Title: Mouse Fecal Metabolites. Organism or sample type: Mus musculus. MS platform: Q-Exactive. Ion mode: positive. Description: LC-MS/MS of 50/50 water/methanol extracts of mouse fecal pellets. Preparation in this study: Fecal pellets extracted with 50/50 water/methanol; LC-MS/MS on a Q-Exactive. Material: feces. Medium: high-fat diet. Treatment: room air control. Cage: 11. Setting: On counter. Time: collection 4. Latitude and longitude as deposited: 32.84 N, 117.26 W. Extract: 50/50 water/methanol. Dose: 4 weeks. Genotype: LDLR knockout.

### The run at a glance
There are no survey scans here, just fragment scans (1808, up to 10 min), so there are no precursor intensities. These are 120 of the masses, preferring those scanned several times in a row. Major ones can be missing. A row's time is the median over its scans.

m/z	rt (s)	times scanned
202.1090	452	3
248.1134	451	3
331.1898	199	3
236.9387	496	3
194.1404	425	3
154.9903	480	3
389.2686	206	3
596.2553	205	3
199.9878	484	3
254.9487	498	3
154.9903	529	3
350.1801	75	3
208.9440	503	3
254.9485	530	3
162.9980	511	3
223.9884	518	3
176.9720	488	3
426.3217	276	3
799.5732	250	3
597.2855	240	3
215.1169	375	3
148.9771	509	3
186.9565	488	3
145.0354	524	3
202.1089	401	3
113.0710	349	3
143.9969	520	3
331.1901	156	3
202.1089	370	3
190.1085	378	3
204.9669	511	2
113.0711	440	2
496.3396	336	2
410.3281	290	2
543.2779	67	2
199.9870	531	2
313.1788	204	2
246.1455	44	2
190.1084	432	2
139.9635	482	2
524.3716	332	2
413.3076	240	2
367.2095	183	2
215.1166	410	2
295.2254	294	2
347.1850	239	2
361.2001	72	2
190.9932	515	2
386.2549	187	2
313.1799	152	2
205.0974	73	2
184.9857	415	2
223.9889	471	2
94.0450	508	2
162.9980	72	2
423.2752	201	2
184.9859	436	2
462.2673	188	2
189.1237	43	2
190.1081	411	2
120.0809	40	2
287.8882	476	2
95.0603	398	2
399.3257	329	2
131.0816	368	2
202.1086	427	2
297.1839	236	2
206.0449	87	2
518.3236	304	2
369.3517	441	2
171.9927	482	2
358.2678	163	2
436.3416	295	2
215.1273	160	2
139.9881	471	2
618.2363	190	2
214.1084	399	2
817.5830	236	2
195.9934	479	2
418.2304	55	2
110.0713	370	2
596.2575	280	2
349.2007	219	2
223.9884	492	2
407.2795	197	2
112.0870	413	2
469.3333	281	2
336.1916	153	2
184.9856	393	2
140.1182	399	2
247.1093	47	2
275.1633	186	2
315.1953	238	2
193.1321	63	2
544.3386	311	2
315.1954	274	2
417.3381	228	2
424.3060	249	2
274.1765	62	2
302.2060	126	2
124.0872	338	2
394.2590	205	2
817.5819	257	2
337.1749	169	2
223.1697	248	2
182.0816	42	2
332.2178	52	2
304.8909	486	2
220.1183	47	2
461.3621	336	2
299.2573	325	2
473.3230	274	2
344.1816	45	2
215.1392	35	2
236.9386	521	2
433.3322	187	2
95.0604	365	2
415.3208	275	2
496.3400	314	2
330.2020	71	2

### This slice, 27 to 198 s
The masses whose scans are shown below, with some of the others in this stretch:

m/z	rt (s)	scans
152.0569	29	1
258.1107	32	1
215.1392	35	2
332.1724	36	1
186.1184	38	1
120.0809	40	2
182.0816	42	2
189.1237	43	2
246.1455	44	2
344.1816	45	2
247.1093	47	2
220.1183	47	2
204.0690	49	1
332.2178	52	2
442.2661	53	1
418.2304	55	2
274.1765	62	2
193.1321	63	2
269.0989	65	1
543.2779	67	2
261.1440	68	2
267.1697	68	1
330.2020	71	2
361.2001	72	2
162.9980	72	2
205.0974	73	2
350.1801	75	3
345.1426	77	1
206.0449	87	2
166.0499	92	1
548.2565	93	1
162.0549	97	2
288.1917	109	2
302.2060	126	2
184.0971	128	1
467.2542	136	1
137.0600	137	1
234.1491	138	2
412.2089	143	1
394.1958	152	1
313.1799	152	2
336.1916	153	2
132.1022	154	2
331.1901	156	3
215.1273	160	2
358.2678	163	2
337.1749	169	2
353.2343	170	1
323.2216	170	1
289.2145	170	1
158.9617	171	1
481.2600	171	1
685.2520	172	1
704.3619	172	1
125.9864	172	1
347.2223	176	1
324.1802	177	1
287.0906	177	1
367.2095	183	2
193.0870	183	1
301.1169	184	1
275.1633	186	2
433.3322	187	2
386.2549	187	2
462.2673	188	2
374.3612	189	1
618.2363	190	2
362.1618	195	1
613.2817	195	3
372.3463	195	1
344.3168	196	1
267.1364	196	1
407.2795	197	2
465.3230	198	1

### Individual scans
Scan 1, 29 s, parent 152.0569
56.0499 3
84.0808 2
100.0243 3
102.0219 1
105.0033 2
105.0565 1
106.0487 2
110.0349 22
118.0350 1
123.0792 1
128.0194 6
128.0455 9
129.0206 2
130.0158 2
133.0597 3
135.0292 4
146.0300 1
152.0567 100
The ion is C5H6N5O+. Estimated probability 1.00. Class: Imidazopyrimidines.
Peaks: 56.0499 C3H6N+ (loss of C2N4O); 110.0349 C4H4N3O+ (loss of CH2N2); 135.0292 C5H3N4O+ (loss of NH3); 152.0567 C5H6N5O+ precursor

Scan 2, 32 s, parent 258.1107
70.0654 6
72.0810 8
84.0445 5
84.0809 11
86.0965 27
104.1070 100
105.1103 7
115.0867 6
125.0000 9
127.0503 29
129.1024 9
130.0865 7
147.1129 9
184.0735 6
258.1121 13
The ion is C8H21NO6P+. Estimated probability 0.94.
Peaks: 70.0654 C4H8N+; 72.0810 C4H10N+; 84.0445 C4H6NO+; 84.0809 C5H10N+; 86.0965 C5H12N+; 104.1070 C5H14NO+; 125.0000 C2H6O4P+; 130.0865 C6H12NO2+; 184.0735 C5H15NO4P+ (loss of C3H6O2); 258.1121 C8H21NO6P+ precursor

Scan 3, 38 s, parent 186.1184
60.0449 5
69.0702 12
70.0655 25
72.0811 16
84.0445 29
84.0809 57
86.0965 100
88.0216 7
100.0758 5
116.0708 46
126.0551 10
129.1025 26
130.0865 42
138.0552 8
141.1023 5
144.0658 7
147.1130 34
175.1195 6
Formula: undetermined. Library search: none.

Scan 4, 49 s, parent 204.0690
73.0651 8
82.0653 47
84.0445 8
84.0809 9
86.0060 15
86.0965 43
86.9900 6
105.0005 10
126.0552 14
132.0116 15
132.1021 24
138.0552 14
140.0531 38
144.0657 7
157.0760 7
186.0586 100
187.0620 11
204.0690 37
Ion formula probably C8H14NO3S+. Estimated probability 0.70.
Peaks: 73.0651 C4H9O+; 82.0653 C5H8N+; 84.0445 C4H6NO+; 84.0809 C5H10N+; 86.0060 C3H4NS+; 86.0965 C5H12N+; 86.9900 C3H3OS+; 105.0005 C3H5O2S+ (loss of C5H9NO); 126.0552 C6H8NO2+ (loss of C2H6OS); 132.0116 C4H6NO2S+ (loss of C4H8O); 132.1021 C6H14NO2+ (loss of C2OS); 138.0552 C7H8NO2+; 140.0531 C7H10NS+ (loss of CH2O2 + H2O); 144.0657 C6H10NO3+ (loss of C2H4S); 186.0586 C8H12NO2S+ (loss of H2O); 204.0690 C8H14NO3S+ precursor

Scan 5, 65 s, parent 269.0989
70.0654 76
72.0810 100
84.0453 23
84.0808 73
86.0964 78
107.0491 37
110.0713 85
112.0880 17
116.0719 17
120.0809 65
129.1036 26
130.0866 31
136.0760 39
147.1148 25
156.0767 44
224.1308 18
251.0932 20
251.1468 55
Formula: undetermined. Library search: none.

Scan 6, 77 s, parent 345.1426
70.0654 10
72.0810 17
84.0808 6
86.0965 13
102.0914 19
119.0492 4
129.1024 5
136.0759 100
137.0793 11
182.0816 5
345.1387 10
Level 3: C18H20N2O5 | [M+H]+ | Tyr-Tyr or isomer | NC(Cc1ccc(O)cc1)C(=O)NC(Cc1ccc(O)cc1)C(=O)O.
Peaks: 84.0808 C5H10N+; 86.0965 C5H12N+; 102.0914 C5H12NO+; 119.0492 C8H7O+; 129.1024 C6H13N2O+; 136.0759 C8H10NO+; 182.0816 C9H12NO3+

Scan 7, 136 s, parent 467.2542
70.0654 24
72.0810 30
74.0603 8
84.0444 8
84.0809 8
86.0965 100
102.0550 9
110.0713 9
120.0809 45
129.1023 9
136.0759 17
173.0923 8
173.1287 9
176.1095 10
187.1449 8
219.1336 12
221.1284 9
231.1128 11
Ion formula probably C22H35N4O7+. Estimated probability 0.56.
Peaks: 70.0654 C4H8N+; 72.0810 C4H10N+; 74.0603 C3H8NO+; 84.0444 C4H6NO+; 84.0809 C5H10N+; 86.0965 C5H12N+; 102.0550 C4H8NO2+; 110.0713 C5H8N3+; 120.0809 C8H10N+; 129.1023 C6H13N2O+; 136.0759 C8H10NO+; 173.0923 C7H13N2O3+; 173.1287 C8H17N2O2+; 187.1449 C9H19N2O2+; 219.1336 C9H19N2O4+; 221.1284 C12H17N2O2+; 231.1128 C13H15N2O2+

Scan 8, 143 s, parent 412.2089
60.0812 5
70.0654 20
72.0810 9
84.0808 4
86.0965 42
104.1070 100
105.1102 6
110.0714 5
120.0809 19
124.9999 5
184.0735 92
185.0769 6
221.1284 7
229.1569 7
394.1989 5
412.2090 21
Likely formula C17H34NO8P ([M+H]+, ion C17H35NO8P+). Estimated probability 0.91.
Peaks: 60.0812 C3H10N+; 70.0654 C4H8N+; 72.0810 C4H10N+; 84.0808 C5H10N+; 86.0965 C5H12N+; 104.1070 C5H14NO+; 120.0809 C8H10N+; 124.9999 C2H6O4P+; 184.0735 C5H15NO4P+; 394.1989 C17H33NO7P+ (loss of H2O); 412.2090 C17H35NO8P+ precursor

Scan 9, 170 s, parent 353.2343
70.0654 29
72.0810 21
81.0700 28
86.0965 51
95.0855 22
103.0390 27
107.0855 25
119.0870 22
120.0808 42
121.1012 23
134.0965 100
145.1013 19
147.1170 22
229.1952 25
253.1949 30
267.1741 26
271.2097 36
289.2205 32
Low-mass fragments fit 147.1170 C11H15+, 145.1013 C11H13+, 134.0965 C9H12N+, 121.1012 C9H13+, 120.0808 C8H10N+, 107.0855 C8H11+, 103.0390 C4H7O3+, 95.0855 C7H11+, 86.0965 C5H12N+, 81.0700 C6H9+, 72.0810 C4H10N+, 70.0654 C4H8N+. Commonly read as 120.0808 (phenylalanine immonium), 86.0965 (leucine or isoleucine immonium), 70.0654 (proline immonium), though other structures fit. Ranked ion formulas (unconfirmed): C21H29N4O+, score 0.11. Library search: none.

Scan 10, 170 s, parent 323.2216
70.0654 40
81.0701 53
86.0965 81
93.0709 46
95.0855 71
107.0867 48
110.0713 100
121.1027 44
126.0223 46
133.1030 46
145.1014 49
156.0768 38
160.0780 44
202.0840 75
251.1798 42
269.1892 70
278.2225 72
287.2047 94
Neutral losses: 3 H2O to 269.1892. Low-mass fragments fit 145.1014 C11H13+, 107.0867 C8H11+, 95.0855 C7H11+, 93.0709 C7H9+, 86.0965 C5H12N+, 81.0701 C6H9+, 70.0654 C4H8N+. Commonly read as 86.0965 (leucine or isoleucine immonium), 70.0654 (proline immonium), though other structures fit. Formula: undetermined. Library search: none.

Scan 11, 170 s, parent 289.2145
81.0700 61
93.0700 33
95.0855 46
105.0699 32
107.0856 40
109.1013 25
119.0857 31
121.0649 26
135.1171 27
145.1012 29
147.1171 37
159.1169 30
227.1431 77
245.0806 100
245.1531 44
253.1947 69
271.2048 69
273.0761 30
Neutral losses: H2O to 271.2048, 2 H2O to 253.1947. Low-mass fragments fit 159.1169 C12H15+, 147.1171 C11H15+, 145.1012 C11H13+, 135.1171 C10H15+, 119.0857 C9H11+, 109.1013 C8H13+, 107.0856 C8H11+, 105.0699 C8H9+, 95.0855 C7H11+, 93.0700 C7H9+, 81.0700 C6H9+. Formula: undetermined. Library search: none.

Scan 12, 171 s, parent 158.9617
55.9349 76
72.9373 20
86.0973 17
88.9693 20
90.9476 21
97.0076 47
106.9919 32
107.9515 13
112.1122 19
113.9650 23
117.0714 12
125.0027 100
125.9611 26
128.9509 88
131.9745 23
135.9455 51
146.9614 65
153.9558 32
Reads as salt cluster ion. Estimated probability 0.80.

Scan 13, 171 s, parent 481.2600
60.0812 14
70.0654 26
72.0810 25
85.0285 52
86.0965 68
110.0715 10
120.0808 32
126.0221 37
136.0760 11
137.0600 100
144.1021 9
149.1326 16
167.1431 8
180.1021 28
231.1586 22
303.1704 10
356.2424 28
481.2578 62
Likely formula C21H40N2O8S ([M+H]+, ion C21H41N2O8S+). This scan alone may not settle the call. Estimated probability 0.81.
Peaks: 60.0812 C3H10N+; 70.0654 C4H8N+; 72.0810 C4H10N+; 85.0285 C4H5O2+; 86.0965 C5H12N+; 120.0808 C8H10N+; 126.0221 C2H8NO3S+; 136.0760 C8H10NO+; 137.0600 C8H9O2+; 144.1021 C7H14NO2+; 149.1326 C11H17+; 167.1431 C11H19O+; 180.1021 C10H14NO2+; 231.1586 C12H23O4+; 356.2424 C19H34NO5+; 481.2578 C21H41N2O8S+ precursor
Ranked candidates for C21H40N2O8S [M+H]+: C[N+](C)(C)CC(CC(=O)[O-])OC(=O)CCCCCCCCCCC(=O)NCCS(=O)(=O)O (in silico) 0.17; not listed 0.83

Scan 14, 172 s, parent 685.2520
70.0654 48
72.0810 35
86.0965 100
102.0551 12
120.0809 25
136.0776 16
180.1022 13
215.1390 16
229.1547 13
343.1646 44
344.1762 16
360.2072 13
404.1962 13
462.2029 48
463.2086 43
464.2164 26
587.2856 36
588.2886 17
Ion formula probably C33H41N4O10S+. Estimated probability 0.69. Class: Tetrapyrroles and derivatives.
Peaks: 70.0654 C4H8N+; 72.0810 C4H10N+; 86.0965 C5H12N+; 102.0551 C4H8NO2+; 120.0809 C8H10N+; 180.1022 C10H14NO2+; 215.1390 C10H19N2O3+; 229.1547 C11H21N2O3+; 360.2072 C23H26N3O+; 587.2856 C33H39N4O6+ (loss of H2O4S)

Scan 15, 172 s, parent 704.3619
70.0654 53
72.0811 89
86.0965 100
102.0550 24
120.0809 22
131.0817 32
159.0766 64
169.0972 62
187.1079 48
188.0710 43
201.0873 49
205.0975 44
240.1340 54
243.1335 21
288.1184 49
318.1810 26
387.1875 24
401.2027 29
Likely formula C33H49N7O10 ([M+H]+, ion C33H50N7O10+). Estimated probability 0.80.
Peaks: 70.0654 C4H8N+; 72.0811 C4H10N+; 86.0965 C5H12N+; 102.0550 C4H8NO2+; 120.0809 C8H10N+; 131.0817 C5H11N2O2+; 159.0766 C6H11N2O3+; 169.0972 C8H13N2O2+; 187.1079 C8H15N2O3+; 188.0710 C11H10NO2+; 205.0975 C11H13N2O2+; 240.1340 C11H18N3O3+; 243.1335 C11H19N2O4+; 288.1184 C11H18N3O6+; 318.1810 C17H24N3O3+; 401.2027 C17H29N4O7+

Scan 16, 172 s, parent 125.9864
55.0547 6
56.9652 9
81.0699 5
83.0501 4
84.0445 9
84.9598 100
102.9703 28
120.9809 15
Reads as calcium adduct ion (CaC3H4NO2+). Estimated probability 0.65.

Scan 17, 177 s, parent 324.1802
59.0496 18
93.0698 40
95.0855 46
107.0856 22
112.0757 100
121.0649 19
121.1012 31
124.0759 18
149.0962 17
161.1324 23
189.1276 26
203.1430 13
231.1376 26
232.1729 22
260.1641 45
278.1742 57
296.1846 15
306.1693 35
Likely formula C17H25NO5 ([M+H]+, ion C17H26NO5+). Estimated probability 0.73.
Peaks: 59.0496 C3H7O+; 93.0698 C7H9+; 95.0855 C7H11+; 107.0856 C8H11+; 112.0757 C6H10NO+; 121.0649 C8H9O+; 121.1012 C9H13+; 124.0759 C7H10NO+; 149.0962 C10H13O+; 161.1324 C12H17+; 189.1276 C13H17O+; 203.1430 C14H19O+; 231.1376 C15H19O2+ (loss of C2H7NO3); 260.1641 C16H22NO2+ (loss of CH2O2 + H2O); 278.1742 C16H24NO3+ (loss of CH2O2); 296.1846 C16H26NO4+ (loss of CO); 306.1693 C17H24NO4+ (loss of H2O)

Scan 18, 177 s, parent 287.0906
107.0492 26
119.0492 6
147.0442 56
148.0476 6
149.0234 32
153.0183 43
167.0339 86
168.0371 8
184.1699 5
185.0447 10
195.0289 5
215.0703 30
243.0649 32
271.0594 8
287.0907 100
Likely formula C16H14O5 ([M+H]+, ion C16H15O5+). Estimated probability 0.71.
Peaks: 107.0492 C7H7O+; 119.0492 C8H7O+; 147.0442 C9H7O2+; 149.0234 C8H5O3+; 153.0183 C7H5O4+; 167.0339 C8H7O4+; 185.0447 C8H9O5+; 195.0289 C9H7O5+ (loss of C7H8); 215.0703 C13H11O3+ (loss of C3H4O2); 243.0649 C14H11O4+ (loss of C2H4O); 271.0594 C15H11O5+ (loss of CH4); 287.0907 C16H15O5+ precursor
Ranked candidates for C16H14O5 [M+H]+: Sakuranetin, COc1cc(O)c2c(c1)OC(c1ccc(O)cc1)CC2=O 0.08; Helichrysetin, COc1cc(O)cc(O)c1C(=O)C=Cc1ccc(O)cc1 0.04; not listed 0.88

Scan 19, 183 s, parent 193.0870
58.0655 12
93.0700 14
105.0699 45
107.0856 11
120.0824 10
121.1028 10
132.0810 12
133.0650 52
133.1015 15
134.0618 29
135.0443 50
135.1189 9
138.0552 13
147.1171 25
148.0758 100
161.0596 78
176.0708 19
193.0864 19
Neutral losses: C2H4O2 to 133.0650, C3H2O3 to 107.0856. Low-mass fragments fit 133.1015 C10H13+, 132.0810 C9H10N+, 107.0856 C8H11+, 105.0699 C8H9+, 93.0700 C7H9+, 58.0655 C3H8N+. Formula: undetermined. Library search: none.

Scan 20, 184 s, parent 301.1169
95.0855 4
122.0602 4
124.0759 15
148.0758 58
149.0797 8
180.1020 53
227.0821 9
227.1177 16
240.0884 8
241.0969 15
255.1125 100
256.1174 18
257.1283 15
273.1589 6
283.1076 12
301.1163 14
Likely formula C16H16N2O4 ([M+H]+, ion C16H17N2O4+). Estimated probability 0.92.
Peaks: 95.0855 C7H11+; 122.0602 C7H8NO+; 124.0759 C7H10NO+; 148.0758 C9H10NO+; 180.1020 C10H14NO2+; 227.0821 C13H11N2O2+ (loss of C3H6O2); 227.1177 C14H15N2O+ (loss of C2H2O3); 241.0969 C14H13N2O2+ (loss of C2H4O2); 255.1125 C15H15N2O2+ (loss of CH2O2); 257.1283 C15H17N2O2+ (loss of CO2); 283.1076 C16H15N2O3+ (loss of H2O); 301.1163 C16H17N2O4+ precursor

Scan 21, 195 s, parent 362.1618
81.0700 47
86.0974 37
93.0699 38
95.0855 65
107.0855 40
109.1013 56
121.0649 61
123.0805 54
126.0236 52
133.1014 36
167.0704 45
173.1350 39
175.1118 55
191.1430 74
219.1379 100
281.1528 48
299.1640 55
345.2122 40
Ion formula probably C16H28NO6S+. Another ion of the same compound would help confirm this. Estimated probability 0.80.
Peaks: 81.0700 C6H9+; 86.0974 C5H12N+; 93.0699 C7H9+; 95.0855 C7H11+; 107.0855 C8H11+; 109.1013 C8H13+; 121.0649 C8H9O+; 123.0805 C8H11O+; 133.1014 C10H13+; 167.0704 C9H11O3+; 173.1350 C10H21S+; 175.1118 C12H15O+; 191.1430 C13H19O+; 219.1379 C14H19O2+

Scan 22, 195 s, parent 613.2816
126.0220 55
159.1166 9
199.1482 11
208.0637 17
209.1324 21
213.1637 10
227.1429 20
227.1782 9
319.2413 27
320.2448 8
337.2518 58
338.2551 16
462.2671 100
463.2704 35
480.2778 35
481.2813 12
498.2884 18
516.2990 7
[M+NH4]+ of C26H45NO10S2; a weak lead is 3-Sulfocholyltaurine, CC(CCC(=O)NCCS(=O)(=O)O)C1CCC2C3C(O)CC4CC(OS(=O)(=O)O)CCC4(C)C3CC(O)C12C or something close to it. Estimated probability 0.52.
Peaks: 126.0220 C2H8NO3S+; 159.1166 C12H15+; 199.1482 C15H19+; 208.0637 C7H14NO4S+; 213.1637 C16H21+; 227.1429 C16H19O+; 227.1782 C17H23+; 462.2671 C22H40NO9+; 480.2778 C22H42NO10+; 516.2990 C26H46NO7S+ (loss of H3NO3S)
Ranked candidates for C26H45NO10S2 [M+NH4]+: 3-Sulfocholyltaurine, CC(CCC(=O)NCCS(=O)(=O)O)C1CCC2C3C(O)CC4CC(OS(=O)(=O)O)CCC4(C)C3CC(O)C12C 0.28; CC(CCC(=O)NCCS(=O)(=O)O)C1CCC2C3C(OS(=O)(=O)O)CC4CC(O)CCC4(C)C3CC(O)C12C 0.14; CC(CCC(=O)NCCS(=O)(=O)O)C1CCC2C3C(O)CC4CC(O)CCC4(C)C3CC(OS(=O)(=O)O)C12C (in silico) 0.03; not listed 0.55

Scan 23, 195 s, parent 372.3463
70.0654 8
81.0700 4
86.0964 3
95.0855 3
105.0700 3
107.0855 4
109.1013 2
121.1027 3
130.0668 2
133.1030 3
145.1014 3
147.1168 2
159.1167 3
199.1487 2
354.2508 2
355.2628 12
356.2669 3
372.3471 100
Ion formula probably C22H46NO3+. This scan alone may not settle the call.

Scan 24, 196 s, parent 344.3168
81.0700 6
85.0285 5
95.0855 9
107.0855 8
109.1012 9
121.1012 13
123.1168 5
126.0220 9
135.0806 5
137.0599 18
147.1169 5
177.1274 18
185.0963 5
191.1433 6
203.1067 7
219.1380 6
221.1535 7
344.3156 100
Low-mass fragments fit 123.1168 C9H15+, 121.1012 C9H13+, 109.1012 C8H13+, 107.0855 C8H11+, 95.0855 C7H11+, 85.0285 C4H5O2+, 81.0700 C6H9+. Ranked ion formulas (unconfirmed): C20H42NO3+, score 0.23. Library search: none.

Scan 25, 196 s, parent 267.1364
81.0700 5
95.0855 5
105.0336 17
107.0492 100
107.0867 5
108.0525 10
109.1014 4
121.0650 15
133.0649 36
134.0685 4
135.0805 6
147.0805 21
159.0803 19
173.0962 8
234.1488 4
Likely formula C18H18O2 ([M+H]+, ion C18H19O2+). Estimated probability 0.75.
Peaks: 81.0700 C6H9+; 95.0855 C7H11+; 105.0336 C7H5O+; 107.0492 C7H7O+; 107.0867 C8H11+; 109.1014 C8H13+; 121.0650 C8H9O+; 133.0649 C9H9O+; 135.0805 C9H11O+; 147.0805 C10H11O+; 159.0803 C11H11O+; 173.0962 C12H13O+ (loss of C6H6O)
Ranked candidates for C18H18O2 [M+H]+: 4b,5,6,10b,11,12-hexahydrochrysene-2,8-diol, Oc1ccc2c(c1)CCC1c3ccc(O)cc3CCC21 0.08; Oc1ccc2c(c1)CCC1(C2)Cc2ccc(O)cc2C1 0.05; Oc1ccc2c(c1)CC1(CC2)Cc2ccc(O)cc2C1 0.04; not listed 0.83

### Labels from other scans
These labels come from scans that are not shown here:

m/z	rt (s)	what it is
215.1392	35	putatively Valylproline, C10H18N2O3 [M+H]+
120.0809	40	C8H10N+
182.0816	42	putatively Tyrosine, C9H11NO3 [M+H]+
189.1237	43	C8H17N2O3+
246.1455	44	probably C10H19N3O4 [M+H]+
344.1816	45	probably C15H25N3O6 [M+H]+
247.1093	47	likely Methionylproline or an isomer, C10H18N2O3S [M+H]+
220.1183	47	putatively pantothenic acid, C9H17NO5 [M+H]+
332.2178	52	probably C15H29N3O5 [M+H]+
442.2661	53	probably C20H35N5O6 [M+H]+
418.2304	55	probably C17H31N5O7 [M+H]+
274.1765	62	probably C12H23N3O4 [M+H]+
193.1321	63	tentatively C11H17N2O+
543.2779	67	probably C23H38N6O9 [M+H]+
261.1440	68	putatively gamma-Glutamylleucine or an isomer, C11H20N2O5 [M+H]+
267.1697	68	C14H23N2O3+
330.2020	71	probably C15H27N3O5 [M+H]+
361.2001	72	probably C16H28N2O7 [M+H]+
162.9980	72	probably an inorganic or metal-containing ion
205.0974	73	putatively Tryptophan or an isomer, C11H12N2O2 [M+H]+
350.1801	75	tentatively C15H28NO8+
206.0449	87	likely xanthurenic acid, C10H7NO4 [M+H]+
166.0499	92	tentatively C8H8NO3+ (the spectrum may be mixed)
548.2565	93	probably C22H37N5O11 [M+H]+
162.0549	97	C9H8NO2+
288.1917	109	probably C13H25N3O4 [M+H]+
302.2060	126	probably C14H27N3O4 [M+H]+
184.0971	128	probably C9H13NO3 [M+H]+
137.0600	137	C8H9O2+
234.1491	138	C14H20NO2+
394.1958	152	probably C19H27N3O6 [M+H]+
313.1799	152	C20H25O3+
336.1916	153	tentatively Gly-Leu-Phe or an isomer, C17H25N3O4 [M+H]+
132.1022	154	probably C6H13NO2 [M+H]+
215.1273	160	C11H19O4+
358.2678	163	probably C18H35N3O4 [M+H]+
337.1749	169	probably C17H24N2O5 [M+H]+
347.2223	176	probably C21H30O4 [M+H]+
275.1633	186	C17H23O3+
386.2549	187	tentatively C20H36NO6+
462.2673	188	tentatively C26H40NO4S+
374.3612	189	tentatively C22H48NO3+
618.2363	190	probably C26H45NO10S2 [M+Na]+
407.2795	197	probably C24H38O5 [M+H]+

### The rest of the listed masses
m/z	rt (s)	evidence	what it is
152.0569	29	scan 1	C5H6N5O+
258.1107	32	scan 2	C8H21NO6P+
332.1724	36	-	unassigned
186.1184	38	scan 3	unassigned
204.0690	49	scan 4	tentatively C8H14NO3S+
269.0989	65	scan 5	unassigned
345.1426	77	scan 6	tentatively Tyr-Tyr or an isomer, C18H20N2O5 [M+H]+
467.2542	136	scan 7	tentatively C22H35N4O7+
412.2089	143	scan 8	probably C17H34NO8P [M+H]+
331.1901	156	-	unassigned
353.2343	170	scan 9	unassigned
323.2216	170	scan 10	unassigned
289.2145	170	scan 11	unassigned
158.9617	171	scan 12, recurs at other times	probably a salt cluster ion (perhaps background, or a peak's tail)
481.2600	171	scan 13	probably C21H40N2O8S [M+H]+
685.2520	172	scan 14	tentatively C33H41N4O10S+
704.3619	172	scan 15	probably C33H49N7O10 [M+H]+
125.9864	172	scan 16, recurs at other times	probably a calcium adduct ion (perhaps background, or a peak's tail)
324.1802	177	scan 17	probably C17H25NO5 [M+H]+
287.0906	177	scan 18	probably C16H14O5 [M+H]+
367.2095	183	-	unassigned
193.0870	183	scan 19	unassigned
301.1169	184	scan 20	probably C16H16N2O4 [M+H]+
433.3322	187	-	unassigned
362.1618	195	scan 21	tentatively C16H28NO6S+
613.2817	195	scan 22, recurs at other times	tentatively 3-Sulfocholyltaurine or an isomer, C26H45NO10S2 [M+NH4]+ (perhaps background, or a peak's tail)
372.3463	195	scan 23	tentatively C22H46NO3+
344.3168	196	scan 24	unassigned
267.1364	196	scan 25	probably C18H18O2 [M+H]+
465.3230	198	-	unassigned